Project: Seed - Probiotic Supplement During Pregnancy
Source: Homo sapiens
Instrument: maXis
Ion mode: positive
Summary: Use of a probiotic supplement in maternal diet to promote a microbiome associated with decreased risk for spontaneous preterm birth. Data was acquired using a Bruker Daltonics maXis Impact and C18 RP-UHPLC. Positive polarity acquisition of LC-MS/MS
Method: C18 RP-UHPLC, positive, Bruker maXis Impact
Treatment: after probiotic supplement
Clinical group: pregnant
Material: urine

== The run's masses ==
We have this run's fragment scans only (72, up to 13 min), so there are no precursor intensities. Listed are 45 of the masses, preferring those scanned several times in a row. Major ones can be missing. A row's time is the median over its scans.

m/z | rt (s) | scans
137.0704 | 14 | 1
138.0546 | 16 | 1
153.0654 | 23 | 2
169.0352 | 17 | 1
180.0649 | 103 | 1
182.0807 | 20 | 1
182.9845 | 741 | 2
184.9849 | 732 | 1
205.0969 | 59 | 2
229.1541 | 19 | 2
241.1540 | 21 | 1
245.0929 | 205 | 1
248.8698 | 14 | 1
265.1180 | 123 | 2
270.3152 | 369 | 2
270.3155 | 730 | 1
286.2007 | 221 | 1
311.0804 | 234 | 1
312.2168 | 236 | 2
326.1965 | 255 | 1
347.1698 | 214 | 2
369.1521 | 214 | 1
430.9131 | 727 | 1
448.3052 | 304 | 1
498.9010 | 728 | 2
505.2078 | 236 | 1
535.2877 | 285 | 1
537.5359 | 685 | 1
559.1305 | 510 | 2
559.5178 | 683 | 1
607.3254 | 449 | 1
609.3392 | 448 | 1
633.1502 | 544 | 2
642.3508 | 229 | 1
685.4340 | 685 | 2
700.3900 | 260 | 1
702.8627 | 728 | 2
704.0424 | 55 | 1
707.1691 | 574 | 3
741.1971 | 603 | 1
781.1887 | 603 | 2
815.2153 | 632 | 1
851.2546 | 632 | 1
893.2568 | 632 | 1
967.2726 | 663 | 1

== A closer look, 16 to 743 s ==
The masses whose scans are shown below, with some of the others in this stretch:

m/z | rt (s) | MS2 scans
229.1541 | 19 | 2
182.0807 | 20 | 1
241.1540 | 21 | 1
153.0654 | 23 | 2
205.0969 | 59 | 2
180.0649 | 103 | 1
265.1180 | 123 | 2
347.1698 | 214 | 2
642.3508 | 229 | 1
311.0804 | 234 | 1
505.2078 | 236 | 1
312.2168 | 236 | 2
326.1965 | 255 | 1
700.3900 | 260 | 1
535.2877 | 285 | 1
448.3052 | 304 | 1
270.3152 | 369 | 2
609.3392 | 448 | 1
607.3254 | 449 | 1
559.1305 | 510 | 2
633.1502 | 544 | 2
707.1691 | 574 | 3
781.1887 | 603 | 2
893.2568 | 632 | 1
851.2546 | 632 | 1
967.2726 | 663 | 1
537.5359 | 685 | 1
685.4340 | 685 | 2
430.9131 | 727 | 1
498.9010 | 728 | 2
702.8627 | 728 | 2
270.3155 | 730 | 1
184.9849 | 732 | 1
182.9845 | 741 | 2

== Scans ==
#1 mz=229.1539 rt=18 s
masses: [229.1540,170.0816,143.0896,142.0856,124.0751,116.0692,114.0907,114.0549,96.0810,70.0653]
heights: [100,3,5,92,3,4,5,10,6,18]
Tentatively Tmap, CC(C(=O)N1CCCC1C(=O)[O-])[N+](C)(C)C (C11H21N2O3, [M]+). Estimated probability 0.67.
Structure candidates, most likely first: 0.67 Tmap, CC(C(=O)N1CCCC1C(=O)[O-])[N+](C)(C)C as [M]+ | 0.03 C[N+](C)(C)CCC(=O)N1CCCC1C(=O)O as [M]+ (in silico) | 0.30 not listed
Peak assignments: 229.1540 precursor | 142.0856 C7H12NO2+ (loss of C4H9NO) | 114.0907 C6H12NO+ | 114.0549 C5H8NO2+ | 96.0810 C6H10N+ | 70.0653 C4H8N+

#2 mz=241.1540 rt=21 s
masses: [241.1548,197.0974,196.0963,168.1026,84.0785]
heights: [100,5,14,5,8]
Ion formula C12H21N2O3+; adduct and structure open. A better scan would help confirm this. Estimated probability 0.93.
Peak assignments: 241.1548 precursor | 196.0963 C10H14NO3+ (loss of C2H7N) | 168.1026 C9H14NO2+ (loss of C3H7NO)

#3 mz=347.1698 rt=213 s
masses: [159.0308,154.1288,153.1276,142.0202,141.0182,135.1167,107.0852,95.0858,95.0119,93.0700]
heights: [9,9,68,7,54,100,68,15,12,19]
C16H27O8+; most likely C16H26O8 as [M+H]+. No structure assigned. Estimated probability 0.85.
Peak assignments: 153.1276 C10H17O+ | 141.0182 C6H5O4+ | 135.1167 C10H15+ | 107.0852 C8H11+ | 95.0858 C7H11+ | 95.0119 C5H3O2+ | 93.0700 C7H9+

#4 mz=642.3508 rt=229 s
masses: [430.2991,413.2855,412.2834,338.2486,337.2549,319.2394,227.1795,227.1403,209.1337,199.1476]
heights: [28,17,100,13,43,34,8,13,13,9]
[M+H]+ of C32H51NO12; a weak lead is CC(CCC(=O)NCC(=O)O)C1CCC2C3C(O)CC4CC(OC5OC(C(=O)O)C(O)C(O)C5O)CCC4(C)C3CC(O)C12C or something close to it. Estimated probability 0.52. Class: Steroids and steroid derivatives.
Structure candidates for C32H51NO12 [M+H]+, most likely first: 0.18 CC(CCC(=O)NCC(=O)O)C1CCC2C3C(O)CC4CC(OC5OC(C(=O)O)C(O)C(O)C5O)CCC4(C)C3CC(O)C12C | 0.04 CC(CCC(=O)NCC(=O)O)C1CCC2C3CCC4CC(OC5OC(C(=O)O)C(O)C(O)C5O)CC(O)C4(C)C3CC(O)C12C | 0.03 CC(CCC(=O)NCC(=O)O)C1CCC2C3C(O)CC4CC(O)CCC4(C)C3CC(OC3OC(C(=O)O)C(O)C(O)C3O)C12C (in silico) | 0.75 not listed
Peak assignments: 412.2834 C26H38NO3+ | 319.2394 C24H31+ | 227.1795 C17H23+ | 227.1403 C16H19O+ | 209.1337 C16H17+ | 199.1476 C15H19+

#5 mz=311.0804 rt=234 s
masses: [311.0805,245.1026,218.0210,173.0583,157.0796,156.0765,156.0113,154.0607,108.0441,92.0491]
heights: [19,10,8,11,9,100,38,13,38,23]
[M+H]+ of C12H14N4O4S, probably Sulfadimethoxine, COc1cc(NS(=O)(=O)c2ccc(N)cc2)nc(OC)n1. Estimated probability 0.79. Class: Benzene and substituted derivatives.
Structure candidates for C12H14N4O4S [M+H]+, most likely first: 0.79 Sulfadimethoxine, COc1cc(NS(=O)(=O)c2ccc(N)cc2)nc(OC)n1 | 0.09 sulphamoprine, COc1cc(OC)nc(NS(=O)(=O)c2ccc(N)cc2)n1 | 0.05 Sulfadoxine, COc1ncnc(NS(=O)(=O)c2ccc(N)cc2)c1OC | 0.07 not listed
Peak assignments: 311.0805 precursor | 245.1026 C12H13N4O2+ (loss of H2O2S) | 156.0765 C6H10N3O2+ | 156.0113 C6H6NO2S+ | 154.0607 C6H8N3O2+ | 108.0441 C6H6NO+ | 92.0491 C6H6N+

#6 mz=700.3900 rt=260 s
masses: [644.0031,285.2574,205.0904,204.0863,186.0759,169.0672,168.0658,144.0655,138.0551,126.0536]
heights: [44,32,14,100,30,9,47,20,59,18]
C35H58NO13+; most likely C35H57NO13 as [M+H]+. No structure assigned. Estimated probability 0.89. Class: Steroids and steroid derivatives.
Peak assignments: 285.2574 C21H33+ | 204.0863 C8H14NO5+ | 186.0759 C8H12NO4+ | 168.0658 C8H10NO3+ | 144.0655 C6H10NO3+ | 138.0551 C7H8NO2+ | 126.0536 C6H8NO2+

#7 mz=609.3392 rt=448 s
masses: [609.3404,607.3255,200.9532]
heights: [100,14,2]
Ion formula probably C34H50NaO8+. A better scan would help confirm this.

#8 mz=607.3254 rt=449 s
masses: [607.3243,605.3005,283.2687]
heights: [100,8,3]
Ion formula probably C34H48NaO8+. A better scan would help confirm this.

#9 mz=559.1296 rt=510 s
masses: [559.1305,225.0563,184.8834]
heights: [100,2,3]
Likely siloxane background ion. A better scan would help confirm this. Estimated probability 0.93.

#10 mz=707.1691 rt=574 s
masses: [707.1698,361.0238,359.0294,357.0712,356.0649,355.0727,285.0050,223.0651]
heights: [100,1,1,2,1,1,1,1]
Likely siloxane background ion. A better scan would help confirm this. Estimated probability 0.92.

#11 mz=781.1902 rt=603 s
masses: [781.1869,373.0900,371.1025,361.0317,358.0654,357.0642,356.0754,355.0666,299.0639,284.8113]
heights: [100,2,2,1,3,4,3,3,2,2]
Likely siloxane background ion. Estimated probability 0.95.

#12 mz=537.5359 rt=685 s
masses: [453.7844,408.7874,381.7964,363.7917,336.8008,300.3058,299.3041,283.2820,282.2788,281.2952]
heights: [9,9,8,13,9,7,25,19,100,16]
[M+H]+ of C34H68N2O2; a weak lead is N-[2-(hexadecanoylamino)ethyl]hexadecanamide, CCCCCCCCCCCCCCCC(=O)NCCNC(=O)CCCCCCCCCCCCCCC or something close to it. A better scan would help confirm this. Estimated probability 0.56.
Peak assignments: 299.3041 C18H39N2O+ | 282.2788 C18H36NO+ | 281.2952 C18H37N2+

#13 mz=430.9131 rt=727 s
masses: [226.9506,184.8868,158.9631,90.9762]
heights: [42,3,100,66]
Likely salt cluster ion. Estimated probability 0.80.

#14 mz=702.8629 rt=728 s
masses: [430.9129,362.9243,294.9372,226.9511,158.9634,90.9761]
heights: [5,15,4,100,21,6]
Likely salt cluster ion. Estimated probability 0.82.

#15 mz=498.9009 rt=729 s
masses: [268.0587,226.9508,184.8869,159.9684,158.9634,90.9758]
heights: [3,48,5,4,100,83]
Likely salt cluster ion. Estimated probability 0.96.

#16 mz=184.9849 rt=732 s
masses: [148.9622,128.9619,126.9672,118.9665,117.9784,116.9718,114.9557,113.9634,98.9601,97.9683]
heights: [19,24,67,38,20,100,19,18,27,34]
Likely inorganic or metal-containing ion. Estimated probability 0.80.

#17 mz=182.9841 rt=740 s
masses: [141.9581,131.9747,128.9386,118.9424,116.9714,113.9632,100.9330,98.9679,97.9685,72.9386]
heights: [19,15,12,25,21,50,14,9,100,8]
Likely inorganic or metal-containing ion. Estimated probability 0.80.

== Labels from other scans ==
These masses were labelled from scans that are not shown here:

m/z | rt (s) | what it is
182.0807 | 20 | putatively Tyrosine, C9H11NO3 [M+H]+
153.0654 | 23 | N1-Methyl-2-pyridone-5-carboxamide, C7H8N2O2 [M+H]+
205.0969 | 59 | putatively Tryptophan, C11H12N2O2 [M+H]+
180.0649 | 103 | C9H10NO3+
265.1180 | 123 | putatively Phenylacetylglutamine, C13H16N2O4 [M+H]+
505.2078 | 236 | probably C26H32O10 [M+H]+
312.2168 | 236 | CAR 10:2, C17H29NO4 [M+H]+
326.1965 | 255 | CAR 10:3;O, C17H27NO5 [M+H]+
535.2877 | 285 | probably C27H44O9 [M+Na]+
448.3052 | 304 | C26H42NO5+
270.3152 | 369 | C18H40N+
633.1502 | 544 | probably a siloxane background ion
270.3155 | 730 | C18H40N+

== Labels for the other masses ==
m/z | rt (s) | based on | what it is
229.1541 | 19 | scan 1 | tentatively Tmap, C11H21N2O3 [M]+
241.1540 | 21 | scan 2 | probably C12H21N2O3+
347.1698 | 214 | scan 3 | probably C16H26O8 [M+H]+
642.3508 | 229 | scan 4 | tentatively CC(CCC(=O)NCC(=O)O)C1CCC2C3C(O)CC4CC(OC5OC(C(=O)O)C(O)C(O)C5O)CCC4(C)C3CC(O)C12C or an isomer, C32H51NO12 [M+H]+
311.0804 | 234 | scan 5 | likely Sulfadimethoxine, C12H14N4O4S [M+H]+, often an added standard
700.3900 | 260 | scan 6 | probably C35H57NO13 [M+H]+
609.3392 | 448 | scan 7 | tentatively C34H50NaO8+
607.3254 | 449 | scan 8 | tentatively C34H48NaO8+
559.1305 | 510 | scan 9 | probably a siloxane background ion
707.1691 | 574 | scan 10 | probably a siloxane background ion
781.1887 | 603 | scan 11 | probably a siloxane background ion
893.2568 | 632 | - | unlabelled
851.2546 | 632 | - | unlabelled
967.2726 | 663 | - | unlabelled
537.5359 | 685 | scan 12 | tentatively N-[2-(hexadecanoylamino)ethyl]hexadecanamide or an isomer, C34H68N2O2 [M+H]+, usually a lab contaminant
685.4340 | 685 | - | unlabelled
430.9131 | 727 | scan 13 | probably a salt cluster ion
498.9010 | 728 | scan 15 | probably a salt cluster ion
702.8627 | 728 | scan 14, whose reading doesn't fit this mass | unlabelled
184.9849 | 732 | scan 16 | probably an inorganic or metal-containing ion
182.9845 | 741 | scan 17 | probably an inorganic or metal-containing ion